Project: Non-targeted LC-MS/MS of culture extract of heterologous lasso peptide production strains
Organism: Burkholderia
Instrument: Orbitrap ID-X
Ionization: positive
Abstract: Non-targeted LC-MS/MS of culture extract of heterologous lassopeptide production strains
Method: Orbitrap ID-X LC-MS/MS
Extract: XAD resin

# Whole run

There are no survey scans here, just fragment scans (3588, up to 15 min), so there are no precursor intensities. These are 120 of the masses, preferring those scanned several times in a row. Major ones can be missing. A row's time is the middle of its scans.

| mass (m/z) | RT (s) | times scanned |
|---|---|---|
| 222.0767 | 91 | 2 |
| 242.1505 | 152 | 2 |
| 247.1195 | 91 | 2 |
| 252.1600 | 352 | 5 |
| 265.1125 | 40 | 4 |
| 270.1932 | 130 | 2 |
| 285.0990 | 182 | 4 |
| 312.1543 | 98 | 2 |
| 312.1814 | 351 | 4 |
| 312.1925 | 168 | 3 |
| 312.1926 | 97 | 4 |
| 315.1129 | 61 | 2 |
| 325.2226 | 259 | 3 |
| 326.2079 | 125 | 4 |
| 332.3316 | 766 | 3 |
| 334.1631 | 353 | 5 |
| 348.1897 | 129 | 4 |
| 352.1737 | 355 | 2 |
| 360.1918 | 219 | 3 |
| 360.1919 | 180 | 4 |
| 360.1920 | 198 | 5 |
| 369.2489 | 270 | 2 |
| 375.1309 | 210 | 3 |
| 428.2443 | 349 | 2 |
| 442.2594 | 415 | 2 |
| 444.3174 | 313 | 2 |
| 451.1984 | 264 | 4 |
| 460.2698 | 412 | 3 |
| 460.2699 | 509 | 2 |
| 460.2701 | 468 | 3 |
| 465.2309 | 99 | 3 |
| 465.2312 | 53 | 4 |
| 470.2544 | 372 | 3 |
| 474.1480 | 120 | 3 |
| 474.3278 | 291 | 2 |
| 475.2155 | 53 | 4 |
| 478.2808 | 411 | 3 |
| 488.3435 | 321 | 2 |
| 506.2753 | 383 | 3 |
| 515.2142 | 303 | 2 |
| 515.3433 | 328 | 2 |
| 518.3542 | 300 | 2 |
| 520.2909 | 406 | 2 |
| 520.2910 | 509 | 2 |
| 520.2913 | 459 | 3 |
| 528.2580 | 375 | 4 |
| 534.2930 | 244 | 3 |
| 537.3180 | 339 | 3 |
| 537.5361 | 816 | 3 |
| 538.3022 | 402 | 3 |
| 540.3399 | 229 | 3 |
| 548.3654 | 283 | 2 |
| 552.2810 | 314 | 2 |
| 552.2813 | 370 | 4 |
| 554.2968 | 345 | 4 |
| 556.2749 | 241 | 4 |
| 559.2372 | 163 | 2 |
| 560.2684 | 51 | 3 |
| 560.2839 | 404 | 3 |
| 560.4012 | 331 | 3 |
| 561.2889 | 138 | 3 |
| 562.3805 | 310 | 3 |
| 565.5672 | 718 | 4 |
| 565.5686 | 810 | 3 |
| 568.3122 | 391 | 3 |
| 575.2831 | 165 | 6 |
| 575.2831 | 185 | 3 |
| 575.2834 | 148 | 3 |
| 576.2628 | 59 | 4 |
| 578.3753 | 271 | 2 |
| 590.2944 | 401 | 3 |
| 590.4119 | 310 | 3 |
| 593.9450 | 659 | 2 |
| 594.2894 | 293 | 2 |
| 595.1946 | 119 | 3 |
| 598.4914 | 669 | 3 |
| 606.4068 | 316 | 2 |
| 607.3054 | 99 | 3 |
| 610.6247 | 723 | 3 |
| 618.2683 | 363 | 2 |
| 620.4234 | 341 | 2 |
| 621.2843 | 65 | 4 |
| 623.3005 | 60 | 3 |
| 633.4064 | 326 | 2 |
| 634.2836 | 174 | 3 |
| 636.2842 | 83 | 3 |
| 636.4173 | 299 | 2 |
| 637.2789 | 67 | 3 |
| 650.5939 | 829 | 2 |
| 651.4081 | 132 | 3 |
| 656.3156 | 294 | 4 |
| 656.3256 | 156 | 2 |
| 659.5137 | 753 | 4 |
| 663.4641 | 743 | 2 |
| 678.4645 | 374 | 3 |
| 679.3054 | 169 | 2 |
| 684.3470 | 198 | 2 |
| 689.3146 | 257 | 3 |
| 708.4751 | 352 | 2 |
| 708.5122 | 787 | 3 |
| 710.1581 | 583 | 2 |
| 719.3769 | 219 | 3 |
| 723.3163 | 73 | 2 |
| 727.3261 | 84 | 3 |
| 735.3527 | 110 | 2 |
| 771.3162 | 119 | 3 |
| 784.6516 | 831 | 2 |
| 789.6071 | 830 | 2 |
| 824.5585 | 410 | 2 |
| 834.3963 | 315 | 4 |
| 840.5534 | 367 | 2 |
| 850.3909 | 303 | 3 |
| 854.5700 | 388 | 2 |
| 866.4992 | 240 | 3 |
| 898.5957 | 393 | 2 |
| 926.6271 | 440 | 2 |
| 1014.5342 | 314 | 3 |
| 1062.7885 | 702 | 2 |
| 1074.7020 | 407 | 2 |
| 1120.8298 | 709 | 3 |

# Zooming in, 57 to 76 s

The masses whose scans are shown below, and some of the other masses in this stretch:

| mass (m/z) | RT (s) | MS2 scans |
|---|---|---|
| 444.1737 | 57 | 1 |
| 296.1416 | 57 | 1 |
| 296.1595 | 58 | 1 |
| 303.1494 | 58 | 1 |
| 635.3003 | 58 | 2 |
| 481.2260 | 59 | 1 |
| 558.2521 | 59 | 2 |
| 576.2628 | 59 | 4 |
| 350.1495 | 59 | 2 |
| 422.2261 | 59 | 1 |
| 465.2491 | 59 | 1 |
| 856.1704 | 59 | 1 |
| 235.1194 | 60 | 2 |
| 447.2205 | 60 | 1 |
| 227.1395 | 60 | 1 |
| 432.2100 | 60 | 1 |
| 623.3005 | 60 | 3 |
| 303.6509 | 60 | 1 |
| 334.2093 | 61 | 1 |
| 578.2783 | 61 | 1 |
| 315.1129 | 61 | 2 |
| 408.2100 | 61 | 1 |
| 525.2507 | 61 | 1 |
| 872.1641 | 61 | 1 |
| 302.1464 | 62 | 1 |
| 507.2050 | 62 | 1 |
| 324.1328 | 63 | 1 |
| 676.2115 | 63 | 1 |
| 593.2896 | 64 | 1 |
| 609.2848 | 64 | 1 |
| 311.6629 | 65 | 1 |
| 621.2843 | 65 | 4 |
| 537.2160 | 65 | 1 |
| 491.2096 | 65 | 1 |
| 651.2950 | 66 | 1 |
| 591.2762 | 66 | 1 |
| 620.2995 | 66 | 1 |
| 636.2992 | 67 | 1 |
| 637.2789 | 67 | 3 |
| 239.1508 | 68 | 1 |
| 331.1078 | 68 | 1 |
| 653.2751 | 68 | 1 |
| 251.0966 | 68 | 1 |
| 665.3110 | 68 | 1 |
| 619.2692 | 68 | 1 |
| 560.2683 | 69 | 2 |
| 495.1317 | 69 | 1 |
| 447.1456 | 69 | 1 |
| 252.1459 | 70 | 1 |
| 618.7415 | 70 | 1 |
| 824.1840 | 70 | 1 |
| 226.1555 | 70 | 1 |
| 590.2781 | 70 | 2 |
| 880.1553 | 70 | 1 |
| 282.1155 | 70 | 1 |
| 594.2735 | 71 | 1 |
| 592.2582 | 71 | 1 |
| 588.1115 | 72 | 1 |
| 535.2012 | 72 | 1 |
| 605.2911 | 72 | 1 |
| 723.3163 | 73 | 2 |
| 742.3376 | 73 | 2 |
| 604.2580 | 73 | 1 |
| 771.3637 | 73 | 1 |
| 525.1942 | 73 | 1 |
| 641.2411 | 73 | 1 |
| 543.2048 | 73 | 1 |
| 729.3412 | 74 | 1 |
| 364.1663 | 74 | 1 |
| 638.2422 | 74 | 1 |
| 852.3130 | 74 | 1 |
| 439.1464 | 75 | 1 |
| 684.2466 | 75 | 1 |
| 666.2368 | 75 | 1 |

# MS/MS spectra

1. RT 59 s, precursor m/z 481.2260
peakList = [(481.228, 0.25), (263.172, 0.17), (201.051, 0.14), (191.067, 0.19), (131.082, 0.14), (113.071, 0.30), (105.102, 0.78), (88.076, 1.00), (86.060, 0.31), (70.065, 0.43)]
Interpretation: Small ions: 131.082 C5H11N2O2+, 113.071 C5H9N2O+, 105.102 C4H13N2O+, 88.076 C4H10NO+, 86.060 C4H8NO+, 70.065 C4H8N+. Commonly read as 70.065 (proline immonium), though other structures fit. Tentative formulas, best first: C17H33N6O10+, score 0.12. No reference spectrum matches.

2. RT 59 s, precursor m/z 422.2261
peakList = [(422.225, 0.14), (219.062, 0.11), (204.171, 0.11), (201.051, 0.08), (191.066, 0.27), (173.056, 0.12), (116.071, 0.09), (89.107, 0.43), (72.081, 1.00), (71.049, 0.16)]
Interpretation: Likely formula C16H31N5O8 ([M+H]+, ion C16H32N5O8+).
Fragment ions:
71.049 C4H7O+
72.081 C4H10N+
89.107 C4H13N2+
116.071 C5H10NO2+
173.056 C6H9N2O4+
191.066 C6H11N2O5+
201.051 C7H9N2O5+
204.171 C9H22N3O2+
219.062 C7H11N2O6+
422.225 C16H32N5O8+ precursor

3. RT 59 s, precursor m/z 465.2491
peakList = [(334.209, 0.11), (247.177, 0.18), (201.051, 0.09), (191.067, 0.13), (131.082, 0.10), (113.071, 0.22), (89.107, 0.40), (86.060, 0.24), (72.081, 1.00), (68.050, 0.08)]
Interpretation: Small ions: 131.082 C5H11N2O2+, 113.071 C5H9N2O+, 89.107 C4H13N2+, 86.060 C4H8NO+, 72.081 C4H10N+, 68.050 C4H6N+. No formula scored well. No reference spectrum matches.

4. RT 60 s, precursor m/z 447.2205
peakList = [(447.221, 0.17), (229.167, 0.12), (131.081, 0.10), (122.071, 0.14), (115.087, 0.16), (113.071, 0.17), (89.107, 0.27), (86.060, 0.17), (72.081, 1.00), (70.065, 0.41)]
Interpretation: Small ions: 131.081 C5H11N2O2+, 122.071 C6H8N3+, 115.087 C5H11N2O+, 113.071 C5H9N2O+, 89.107 C4H13N2+, 86.060 C4H8NO+, 72.081 C4H10N+, 70.065 C4H8N+. Commonly read as 70.065 (proline immonium), though other structures fit. Tentative formulas, best first: C17H31N6O8+, score 0.26. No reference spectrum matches.

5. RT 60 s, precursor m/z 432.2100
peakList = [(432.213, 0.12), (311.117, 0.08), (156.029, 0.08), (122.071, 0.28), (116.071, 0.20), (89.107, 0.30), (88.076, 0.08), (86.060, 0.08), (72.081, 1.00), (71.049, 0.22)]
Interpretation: Tentative composition C17H30N5O8+. Another ion of the same compound would help confirm this.
Fragment ions:
71.049 C4H7O+
72.081 C4H10N+
86.060 C4H8NO+
88.076 C4H10NO+
89.107 C4H13N2+
116.071 C5H10NO2+
122.071 C6H8N3+
156.029 C6H6NO4+
432.213 C17H30N5O8+ precursor

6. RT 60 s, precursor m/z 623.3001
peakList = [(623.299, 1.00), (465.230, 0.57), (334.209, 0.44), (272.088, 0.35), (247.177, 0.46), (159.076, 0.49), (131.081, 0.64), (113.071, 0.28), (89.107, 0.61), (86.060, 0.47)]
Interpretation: Likely formula C23H42N8O12 ([M+H]+, ion C23H43N8O12+). Likely class: Carboxylic acids and derivatives.
Possible structures for C23H42N8O12 [M+H]+ (probability):
Malleobactin X, NCCCCNC(=O)C(CCCN(O)C=O)NC(=O)C(CO)NC(=O)C(NC(=O)C(N)CCCN(O)C=O)C(O)C(=O)O, p=18%
Malleobactin B, NCCCCNC(=O)C(CCCN(O)C=O)NC(=O)C(CO)NC(=O)C(NC(=O)C(CCCNO)NC=O)C(O)C(=O)O, p=15%
other, p=67%
Fragment ions:
86.060 C4H8NO+
89.107 C4H13N2+
113.071 C5H9N2O+
131.081 C5H11N2O2+
159.076 C6H11N2O3+
247.177 C10H23N4O3+
272.088 C10H14N3O6+
334.209 C13H28N5O5+
465.230 C17H33N6O9+
623.299 C23H43N8O12+ precursor

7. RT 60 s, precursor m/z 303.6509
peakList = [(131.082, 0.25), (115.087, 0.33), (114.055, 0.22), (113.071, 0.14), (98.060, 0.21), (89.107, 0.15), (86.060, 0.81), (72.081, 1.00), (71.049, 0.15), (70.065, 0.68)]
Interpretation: Small ions: 98.060 C5H8NO+, 89.107 C4H13N2+, 86.060 C4H8NO+, 72.081 C4H10N+, 71.049 C4H7O+, 70.065 C4H8N+. Commonly read as 70.065 (proline immonium), though other structures fit. No formula scored well. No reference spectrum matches.

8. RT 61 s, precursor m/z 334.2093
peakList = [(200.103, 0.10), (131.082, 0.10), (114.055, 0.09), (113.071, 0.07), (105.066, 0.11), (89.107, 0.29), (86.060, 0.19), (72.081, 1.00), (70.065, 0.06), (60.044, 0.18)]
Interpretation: Small ions: 131.082 C5H11N2O2+, 114.055 C5H8NO2+, 113.071 C5H9N2O+, 105.066 C3H9N2O2+, 89.107 C4H13N2+, 86.060 C4H8NO+, 72.081 C4H10N+, 70.065 C4H8N+, 60.044 C2H6NO+. No formula scored well. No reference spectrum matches.

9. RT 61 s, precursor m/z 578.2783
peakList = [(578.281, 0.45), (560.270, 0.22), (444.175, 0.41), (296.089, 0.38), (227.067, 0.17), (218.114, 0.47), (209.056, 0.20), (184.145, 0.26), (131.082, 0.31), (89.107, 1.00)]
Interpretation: Tentative composition C22H40N7O11+. Another ion of the same compound would help confirm this.
Fragment ions:
89.107 C4H13N2+
131.082 C5H11N2O2+
184.145 C9H18N3O+
209.056 C9H9N2O4+
296.089 C13H10N7O2+
578.281 C22H40N7O11+ precursor

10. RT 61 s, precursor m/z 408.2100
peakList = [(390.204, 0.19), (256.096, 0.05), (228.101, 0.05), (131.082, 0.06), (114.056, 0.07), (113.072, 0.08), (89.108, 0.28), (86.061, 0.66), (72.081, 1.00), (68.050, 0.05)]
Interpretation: Small ions: 89.108 C4H13N2+, 86.061 C4H8NO+, 72.081 C4H10N+, 68.050 C4H6N+. No formula scored well. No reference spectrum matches.

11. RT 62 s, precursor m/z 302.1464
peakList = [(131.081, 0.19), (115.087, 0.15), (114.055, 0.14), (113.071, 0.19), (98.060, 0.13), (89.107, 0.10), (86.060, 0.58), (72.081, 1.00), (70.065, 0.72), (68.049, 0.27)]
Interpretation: Tentative formulas, best first: C11H20N5O5+, score 0.77. The first would be C11H19N5O5 as [M+H]+. If C11H20N5O5+: assigned ions: 131.081 C5H11N2O2+, 115.087 C5H11N2O+, 114.055 C5H8NO2+, 113.071 C5H9N2O+, 98.060 C5H8NO+, 89.107 C4H13N2+, 86.060 C4H8NO+, 72.081 C4H10N+, 70.065 C4H8N+, 68.049 C4H6N+. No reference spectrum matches.

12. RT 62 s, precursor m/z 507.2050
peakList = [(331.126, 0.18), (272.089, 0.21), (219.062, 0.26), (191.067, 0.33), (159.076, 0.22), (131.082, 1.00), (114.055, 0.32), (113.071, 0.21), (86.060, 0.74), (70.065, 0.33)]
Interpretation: Small ions: 159.076 C6H11N2O3+, 131.082 C5H11N2O2+, 114.055 C5H8NO2+, 113.071 C5H9N2O+, 86.060 C4H8NO+, 70.065 C4H8N+. Commonly read as 70.065 (proline immonium), though other structures fit. No formula scored well. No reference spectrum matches.

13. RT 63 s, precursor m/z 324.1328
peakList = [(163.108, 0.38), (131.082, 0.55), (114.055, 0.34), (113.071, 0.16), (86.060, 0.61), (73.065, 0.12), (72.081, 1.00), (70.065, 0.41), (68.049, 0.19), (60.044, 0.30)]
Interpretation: Small ions: 163.108 C6H15N2O3+, 131.082 C5H11N2O2+, 114.055 C5H8NO2+, 113.071 C5H9N2O+, 86.060 C4H8NO+, 73.065 C4H9O+, 72.081 C4H10N+, 70.065 C4H8N+, 68.049 C4H6N+, 60.044 C2H6NO+. Commonly read as 70.065 (proline immonium), though other structures fit. Tentative formulas, best first: C11H23N3O6P+, score 0.09. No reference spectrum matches.

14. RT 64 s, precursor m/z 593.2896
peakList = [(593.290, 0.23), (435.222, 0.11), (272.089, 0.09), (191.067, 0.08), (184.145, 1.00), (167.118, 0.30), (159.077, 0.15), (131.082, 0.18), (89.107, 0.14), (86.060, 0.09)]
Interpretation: Tentative composition C22H41N8O11+.
Fragment ions:
86.060 C4H8NO+
89.107 C4H13N2+
131.082 C5H11N2O2+
159.077 C6H11N2O3+
167.118 C9H15N2O+
184.145 C9H18N3O+
191.067 C6H11N2O5+
272.089 C11H10N7O2+
593.290 C22H41N8O11+ precursor

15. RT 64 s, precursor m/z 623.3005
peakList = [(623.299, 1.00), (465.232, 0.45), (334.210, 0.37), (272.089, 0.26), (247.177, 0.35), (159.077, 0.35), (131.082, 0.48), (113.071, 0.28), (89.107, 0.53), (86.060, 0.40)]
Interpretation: Likely formula C23H42N8O12 ([M+H]+, ion C23H43N8O12+). Likely class: Carboxylic acids and derivatives.
Possible structures for C23H42N8O12 [M+H]+ (probability):
Malleobactin X, NCCCCNC(=O)C(CCCN(O)C=O)NC(=O)C(CO)NC(=O)C(NC(=O)C(N)CCCN(O)C=O)C(O)C(=O)O, p=18%
Malleobactin B, NCCCCNC(=O)C(CCCN(O)C=O)NC(=O)C(CO)NC(=O)C(NC(=O)C(CCCNO)NC=O)C(O)C(=O)O, p=15%
other, p=67%
Fragment ions:
86.060 C4H8NO+
89.107 C4H13N2+
113.071 C5H9N2O+
131.082 C5H11N2O2+
159.077 C6H11N2O3+
247.177 C10H23N4O3+
334.210 C13H28N5O5+
465.232 C17H33N6O9+
623.299 C23H43N8O12+ precursor

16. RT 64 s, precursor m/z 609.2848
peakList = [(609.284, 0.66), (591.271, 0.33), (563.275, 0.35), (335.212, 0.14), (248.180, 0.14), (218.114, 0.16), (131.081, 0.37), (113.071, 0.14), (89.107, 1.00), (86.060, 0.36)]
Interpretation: Small ions: 131.081 C5H11N2O2+, 113.071 C5H9N2O+, 89.107 C4H13N2+, 86.060 C4H8NO+. Tentative formulas, best first: C32H39F2N6O2S+, score 0.23. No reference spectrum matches.

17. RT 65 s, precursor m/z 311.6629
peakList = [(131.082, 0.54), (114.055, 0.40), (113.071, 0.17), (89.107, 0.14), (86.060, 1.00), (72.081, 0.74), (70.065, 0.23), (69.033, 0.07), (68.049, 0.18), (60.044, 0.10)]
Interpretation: Small ions: 89.107 C4H13N2+, 86.060 C4H8NO+, 72.081 C4H10N+, 70.065 C4H8N+, 69.033 C4H5O+, 68.049 C4H6N+, 60.044 C2H6NO+. Commonly read as 70.065 (proline immonium), though other structures fit. No formula scored well. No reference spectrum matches.

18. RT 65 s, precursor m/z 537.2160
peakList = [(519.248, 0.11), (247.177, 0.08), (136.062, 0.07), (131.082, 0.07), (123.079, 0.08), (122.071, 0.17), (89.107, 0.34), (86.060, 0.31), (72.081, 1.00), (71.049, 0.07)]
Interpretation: Small ions: 136.062 C5H6N5+, 131.082 C5H11N2O2+, 122.071 C6H8N3+, 89.107 C4H13N2+, 86.060 C4H8NO+, 72.081 C4H10N+, 71.049 C4H7O+. No formula scored well. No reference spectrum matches.

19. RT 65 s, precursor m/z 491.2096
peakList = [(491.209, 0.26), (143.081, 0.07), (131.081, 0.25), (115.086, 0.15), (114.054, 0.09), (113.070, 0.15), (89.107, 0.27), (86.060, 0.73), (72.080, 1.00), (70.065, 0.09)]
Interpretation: Small ions: 143.081 C6H11N2O2+, 131.081 C5H11N2O2+, 115.086 C5H11N2O+, 114.054 C5H8NO2+, 113.070 C5H9N2O+, 89.107 C4H13N2+, 86.060 C4H8NO+, 72.080 C4H10N+, 70.065 C4H8N+. No formula scored well. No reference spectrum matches.

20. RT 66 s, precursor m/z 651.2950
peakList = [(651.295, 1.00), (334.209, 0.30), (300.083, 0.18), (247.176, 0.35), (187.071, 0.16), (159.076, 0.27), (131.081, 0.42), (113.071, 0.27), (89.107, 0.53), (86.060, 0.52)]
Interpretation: [M+H]+ of C24H42N8O13; a weak lead is Malleobactin E, NCCCCNC(=O)C(CCCN(O)C=O)NC(=O)C(CO)NC(=O)C(NC(=O)C(CCCN(O)C=O)NC=O)C(O)C(=O)O or something close to it.
Fragment ions:
86.060 C4H8NO+
89.107 C4H13N2+
113.071 C5H9N2O+
131.081 C5H11N2O2+
159.076 C6H11N2O3+
187.071 C7H11N2O4+
247.176 C10H23N4O3+
300.083 C11H14N3O7+
334.209 C13H28N5O5+
651.295 C24H43N8O13+ precursor

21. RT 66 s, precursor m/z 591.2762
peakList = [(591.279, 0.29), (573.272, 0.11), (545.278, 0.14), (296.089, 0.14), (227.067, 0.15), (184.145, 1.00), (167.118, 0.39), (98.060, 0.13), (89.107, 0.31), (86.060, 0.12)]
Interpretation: Small ions: 167.118 C9H15N2O+, 98.060 C5H8NO+, 89.107 C4H13N2+, 86.060 C4H8NO+. No formula scored well. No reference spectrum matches.

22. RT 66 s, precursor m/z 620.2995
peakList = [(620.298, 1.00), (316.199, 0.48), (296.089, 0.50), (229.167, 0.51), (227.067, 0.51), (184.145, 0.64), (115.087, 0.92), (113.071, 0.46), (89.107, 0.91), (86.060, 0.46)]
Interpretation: Small ions: 115.087 C5H11N2O+, 113.071 C5H9N2O+, 89.107 C4H13N2+, 86.060 C4H8NO+. No formula scored well. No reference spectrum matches.

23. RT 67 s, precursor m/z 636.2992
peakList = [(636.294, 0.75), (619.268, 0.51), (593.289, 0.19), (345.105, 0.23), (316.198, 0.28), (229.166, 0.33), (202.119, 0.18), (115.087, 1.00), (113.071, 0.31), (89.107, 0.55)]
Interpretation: Small ions: 115.087 C5H11N2O+, 113.071 C5H9N2O+, 89.107 C4H13N2+. No formula scored well. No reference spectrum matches.

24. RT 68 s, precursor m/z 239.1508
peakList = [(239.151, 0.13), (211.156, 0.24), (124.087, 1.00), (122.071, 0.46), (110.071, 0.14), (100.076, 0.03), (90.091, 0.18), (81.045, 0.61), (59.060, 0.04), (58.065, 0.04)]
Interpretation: Composition C11H19N4O2+; not identified further.
Fragment ions:
58.065 C3H8N+
59.060 C2H7N2+
81.045 C4H5N2+
90.091 C4H12NO+
110.071 C5H8N3+
122.071 C6H8N3+
124.087 C6H10N3+
211.156 C10H19N4O+ (CO lost)
239.151 C11H19N4O2+ precursor

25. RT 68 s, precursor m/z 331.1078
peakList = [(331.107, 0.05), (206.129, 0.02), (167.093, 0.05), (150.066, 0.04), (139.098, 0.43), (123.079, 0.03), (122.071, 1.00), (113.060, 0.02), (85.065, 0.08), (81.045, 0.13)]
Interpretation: Likely formula C12H18N4O5S ([M+H]+, ion C12H19N4O5S+).
Possible structures for C12H18N4O5S [M+H]+ (probability):
CC(=C(CCO)S(=O)(=O)O)N(C=O)Cc1cnc(C)nc1N, p=34%
other, p=66%
Fragment ions:
81.045 C4H5N2+
85.065 C5H9O+
122.071 C6H8N3+
139.098 C6H11N4+
150.066 C7H8N3O+
167.093 C7H11N4O+
331.107 C12H19N4O5S+ precursor

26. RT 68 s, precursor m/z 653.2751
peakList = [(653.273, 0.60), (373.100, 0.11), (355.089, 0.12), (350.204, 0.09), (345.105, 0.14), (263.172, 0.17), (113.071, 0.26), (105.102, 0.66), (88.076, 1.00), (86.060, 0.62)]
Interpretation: Small ions: 113.071 C5H9N2O+, 105.102 C4H13N2O+, 88.076 C4H10NO+, 86.060 C4H8NO+. No formula scored well. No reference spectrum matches.

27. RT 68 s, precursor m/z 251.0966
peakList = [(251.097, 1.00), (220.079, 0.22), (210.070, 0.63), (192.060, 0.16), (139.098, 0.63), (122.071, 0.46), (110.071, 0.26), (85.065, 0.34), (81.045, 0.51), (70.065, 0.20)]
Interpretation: Tentative composition C11H15N4OS+.
Fragment ions:
70.065 C4H8N+
81.045 C4H5N2+
85.065 C5H9O+
110.071 C5H8N3+
122.071 C6H8N3+
139.098 C6H11N4+
192.060 C9H10N3S+ (C2H5NO lost)
210.070 C9H12N3OS+ (C2H3N lost)
251.097 C11H15N4OS+ precursor

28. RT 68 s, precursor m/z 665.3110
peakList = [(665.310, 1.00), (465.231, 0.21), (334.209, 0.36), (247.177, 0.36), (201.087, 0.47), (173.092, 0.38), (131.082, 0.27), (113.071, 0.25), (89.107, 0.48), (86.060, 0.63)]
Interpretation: Likely formula C25H44N8O13 ([M+H]+, ion C25H45N8O13+).
Fragment ions:
86.060 C4H8NO+
89.107 C4H13N2+
113.071 C5H9N2O+
131.082 C5H11N2O2+
173.092 C7H13N2O3+
201.087 C8H13N2O4+
247.177 C10H23N4O3+
334.209 C13H28N5O5+
465.231 C17H33N6O9+
665.310 C25H45N8O13+ precursor

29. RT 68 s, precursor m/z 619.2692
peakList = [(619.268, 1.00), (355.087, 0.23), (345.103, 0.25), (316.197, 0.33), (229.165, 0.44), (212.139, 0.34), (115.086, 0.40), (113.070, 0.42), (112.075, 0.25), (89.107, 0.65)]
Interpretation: Composition C23H39N8O12+; not identified further. Another ion of the same compound would help confirm this.
Fragment ions:
89.107 C4H13N2+
112.075 C6H10NO+
113.070 C5H9N2O+
115.086 C5H11N2O+
212.139 C10H18N3O2+
316.197 C11H24N8O3+•
355.087 C12H19O12+
619.268 C23H39N8O12+ precursor

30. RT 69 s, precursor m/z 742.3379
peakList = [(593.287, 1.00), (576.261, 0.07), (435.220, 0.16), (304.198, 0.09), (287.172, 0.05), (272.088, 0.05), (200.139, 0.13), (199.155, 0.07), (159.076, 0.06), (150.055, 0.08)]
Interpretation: C39H45FN7O7+ fits the precursor's mass; [M+H]+ of C39H44FN7O7. Structure not assigned.
Fragment ions:
150.055 C8H8NO2+
159.076 C6H11N2O3+
199.155 C9H19N4O+
200.139 C9H18N3O2+
304.198 C12H26N5O4+
435.220 C25H28FN4O2+

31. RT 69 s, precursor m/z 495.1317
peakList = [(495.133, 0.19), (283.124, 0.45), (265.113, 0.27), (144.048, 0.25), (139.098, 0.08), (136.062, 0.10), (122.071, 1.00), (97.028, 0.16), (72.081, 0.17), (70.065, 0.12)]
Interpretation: Small ions: 139.098 C6H11N4+, 136.062 C5H6N5+, 122.071 C6H8N3+, 97.028 C5H5O2+, 72.081 C4H10N+, 70.065 C4H8N+. Tentative formulas, best first: C22H24N4NaO6S+, score 0.09. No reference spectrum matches.

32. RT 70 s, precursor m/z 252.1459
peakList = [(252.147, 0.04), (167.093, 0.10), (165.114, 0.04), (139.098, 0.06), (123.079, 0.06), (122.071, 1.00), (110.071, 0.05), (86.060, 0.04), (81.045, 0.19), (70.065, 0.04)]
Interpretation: Tentative composition C11H18N5O2+.
Fragment ions:
70.065 C4H8N+
81.045 C4H5N2+
86.060 C4H8NO+
110.071 C5H8N3+
122.071 C6H8N3+
139.098 C6H11N4+
165.114 C8H13N4+ (C3H5NO2 lost)
167.093 C7H11N4O+ (C4H7NO lost)
252.147 C11H18N5O2+ precursor

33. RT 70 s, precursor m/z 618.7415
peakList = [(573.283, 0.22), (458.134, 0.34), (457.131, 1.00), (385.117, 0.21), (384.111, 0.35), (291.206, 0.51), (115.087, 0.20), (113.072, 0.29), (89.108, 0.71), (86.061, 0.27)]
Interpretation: Small ions: 89.108 C4H13N2+, 86.061 C4H8NO+. No formula scored well. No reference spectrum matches.

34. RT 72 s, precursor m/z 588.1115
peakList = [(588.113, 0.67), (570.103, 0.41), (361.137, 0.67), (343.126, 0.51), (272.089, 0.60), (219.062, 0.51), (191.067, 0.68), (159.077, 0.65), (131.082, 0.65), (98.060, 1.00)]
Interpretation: Level 4: C21H20F3N7O8S | [M+H]+.
Fragment ions:
98.060 C5H8NO+
131.082 C5H11N2O2+
159.077 C6H11N2O3+
570.103 C21H19F3N7O7S+ (H2O lost)
588.113 C21H21F3N7O8S+ precursor

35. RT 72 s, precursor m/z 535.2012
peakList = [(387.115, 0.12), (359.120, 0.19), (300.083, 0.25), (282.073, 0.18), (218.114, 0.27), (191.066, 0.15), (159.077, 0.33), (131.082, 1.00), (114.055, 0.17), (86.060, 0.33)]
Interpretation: Likely formula C19H30N6O12 ([M+H]+, ion C19H31N6O12+).
Possible structures for C19H30N6O12 [M+H]+ (probability):
O=CNC(CCCN(O)C=O)C(=O)NC(C(=O)NC(CO)C(=O)NC1CCCN(O)C1=O)C(O)C(=O)O (in silico), p=16%
other, p=84%
Fragment ions:
86.060 C4H8NO+
114.055 C5H8NO2+
131.082 C5H11N2O2+
159.077 C6H11N2O3+
191.066 C6H11N2O5+
218.114 C8H16N3O4+
282.073 C11H12N3O6+
300.083 C11H14N3O7+
359.120 C13H19N4O8+
387.115 C14H19N4O9+

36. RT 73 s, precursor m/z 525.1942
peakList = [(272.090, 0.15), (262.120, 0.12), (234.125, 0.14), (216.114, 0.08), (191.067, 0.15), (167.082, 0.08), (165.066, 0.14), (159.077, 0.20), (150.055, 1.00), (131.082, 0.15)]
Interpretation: Small ions: 167.082 C8H11N2O2+, 159.077 C6H11N2O3+, 131.082 C5H11N2O2+. No formula scored well. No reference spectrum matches.

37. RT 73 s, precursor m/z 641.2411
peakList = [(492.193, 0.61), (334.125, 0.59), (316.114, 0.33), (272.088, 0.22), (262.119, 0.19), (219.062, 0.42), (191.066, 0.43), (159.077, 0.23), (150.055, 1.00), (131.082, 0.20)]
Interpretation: Small ions: 159.077 C6H11N2O3+, 131.082 C5H11N2O2+. No formula scored well. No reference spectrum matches.

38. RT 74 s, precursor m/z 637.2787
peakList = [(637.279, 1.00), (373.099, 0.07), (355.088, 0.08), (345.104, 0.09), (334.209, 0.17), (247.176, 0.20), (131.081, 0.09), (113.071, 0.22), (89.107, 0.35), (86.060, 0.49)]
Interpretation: [M+H]+ of C23H40N8O13; a weak lead is Malleobactin A, NCCCCNC(=O)C(CCCN(O)C=O)NC(=O)C(CO)NC(=O)C(NC(=O)C(CCC[N+](=O)[O-])NC=O)C(O)C(=O)O or something close to it. Likely class: Carboxylic acids and derivatives.
Possible structures for C23H40N8O13 [M+H]+ (probability):
Malleobactin A, NCCCCNC(=O)C(CCCN(O)C=O)NC(=O)C(CO)NC(=O)C(NC(=O)C(CCC[N+](=O)[O-])NC=O)C(O)C(=O)O, p=37%
other, p=63%
Fragment ions:
86.060 C4H8NO+
89.107 C4H13N2+
113.071 C5H9N2O+
131.081 C5H11N2O2+
247.176 C10H23N4O3+
334.209 C13H28N5O5+
345.104 C12H17N4O8+
373.099 C13H17N4O9+
637.279 C23H41N8O13+ precursor

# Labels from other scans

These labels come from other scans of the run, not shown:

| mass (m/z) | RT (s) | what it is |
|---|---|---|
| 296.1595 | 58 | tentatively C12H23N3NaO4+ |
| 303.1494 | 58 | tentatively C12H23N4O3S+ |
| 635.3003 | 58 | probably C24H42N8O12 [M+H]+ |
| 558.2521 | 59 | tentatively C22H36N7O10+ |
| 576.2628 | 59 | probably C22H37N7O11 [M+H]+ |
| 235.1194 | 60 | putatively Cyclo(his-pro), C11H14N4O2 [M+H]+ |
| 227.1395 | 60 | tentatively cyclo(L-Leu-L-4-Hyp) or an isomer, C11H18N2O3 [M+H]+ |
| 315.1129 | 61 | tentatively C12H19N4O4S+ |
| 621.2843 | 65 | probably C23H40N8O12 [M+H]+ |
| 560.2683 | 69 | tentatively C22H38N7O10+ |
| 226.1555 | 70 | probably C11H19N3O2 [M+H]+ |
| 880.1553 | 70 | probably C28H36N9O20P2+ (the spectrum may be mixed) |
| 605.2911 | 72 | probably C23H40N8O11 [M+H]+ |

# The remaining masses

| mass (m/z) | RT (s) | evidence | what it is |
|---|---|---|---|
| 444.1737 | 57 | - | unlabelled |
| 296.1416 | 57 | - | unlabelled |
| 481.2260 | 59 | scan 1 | unlabelled |
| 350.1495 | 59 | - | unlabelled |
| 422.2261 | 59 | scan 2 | probably C16H31N5O8 [M+H]+ |
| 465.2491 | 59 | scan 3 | unlabelled |
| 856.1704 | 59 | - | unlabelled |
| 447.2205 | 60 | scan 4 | unlabelled |
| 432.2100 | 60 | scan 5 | tentatively C17H30N5O8+ |
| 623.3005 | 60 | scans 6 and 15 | probably C23H42N8O12 [M+H]+ |
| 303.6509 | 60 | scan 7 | unlabelled |
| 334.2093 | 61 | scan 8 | unlabelled |
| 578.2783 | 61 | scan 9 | tentatively C22H40N7O11+ |
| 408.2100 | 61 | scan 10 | unlabelled |
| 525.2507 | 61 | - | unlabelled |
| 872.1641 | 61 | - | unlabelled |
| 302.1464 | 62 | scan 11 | unlabelled |
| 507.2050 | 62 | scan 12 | unlabelled |
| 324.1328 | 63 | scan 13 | unlabelled |
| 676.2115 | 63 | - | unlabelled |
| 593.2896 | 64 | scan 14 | tentatively C22H41N8O11+ |
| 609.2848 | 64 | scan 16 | unlabelled |
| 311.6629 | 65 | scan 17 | unlabelled |
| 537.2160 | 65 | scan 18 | unlabelled |
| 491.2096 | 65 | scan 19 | unlabelled |
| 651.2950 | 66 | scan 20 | tentatively Malleobactin E or an isomer, C24H42N8O13 [M+H]+ |
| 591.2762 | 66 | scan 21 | unlabelled |
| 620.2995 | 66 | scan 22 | unlabelled |
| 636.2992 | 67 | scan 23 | unlabelled |
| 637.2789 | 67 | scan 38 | tentatively Malleobactin A or an isomer, C23H40N8O13 [M+H]+ |
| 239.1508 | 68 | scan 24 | C11H19N4O2+ |
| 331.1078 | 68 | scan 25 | probably C12H18N4O5S [M+H]+ |
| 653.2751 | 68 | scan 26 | unlabelled |
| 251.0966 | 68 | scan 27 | tentatively C11H15N4OS+ |
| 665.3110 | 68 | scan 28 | probably C25H44N8O13 [M+H]+ |
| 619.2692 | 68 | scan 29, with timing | probably [M+H-H2O]+ of the molecule that gives 637.2789 (tentatively Malleobactin A or an isomer) |
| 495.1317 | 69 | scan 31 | unlabelled |
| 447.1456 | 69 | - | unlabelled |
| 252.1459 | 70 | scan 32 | tentatively C11H18N5O2+ |
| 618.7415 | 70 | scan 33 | unlabelled |
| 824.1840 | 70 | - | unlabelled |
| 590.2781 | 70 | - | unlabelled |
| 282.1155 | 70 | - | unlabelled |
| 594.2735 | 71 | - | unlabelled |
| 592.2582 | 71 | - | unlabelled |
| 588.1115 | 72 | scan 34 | probably C21H20F3N7O8S [M+H]+ |
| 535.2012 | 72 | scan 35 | probably C19H30N6O12 [M+H]+ |
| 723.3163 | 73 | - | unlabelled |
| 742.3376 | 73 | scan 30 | probably C39H44FN7O7 [M+H]+ |
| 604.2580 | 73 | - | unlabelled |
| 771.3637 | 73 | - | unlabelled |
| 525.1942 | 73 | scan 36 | unlabelled |
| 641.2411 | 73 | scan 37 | unlabelled |
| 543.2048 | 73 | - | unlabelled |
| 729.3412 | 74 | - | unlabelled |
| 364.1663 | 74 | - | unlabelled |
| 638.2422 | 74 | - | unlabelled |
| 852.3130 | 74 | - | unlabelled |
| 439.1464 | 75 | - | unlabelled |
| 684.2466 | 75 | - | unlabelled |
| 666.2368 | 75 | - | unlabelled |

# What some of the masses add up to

- At 67 s, 2 masses probably come from one molecule, tentatively Malleobactin A or an isomer (C23H40N8O13): 637.2789 [M+H]+ and 619.2692 [M+H-H2O]+.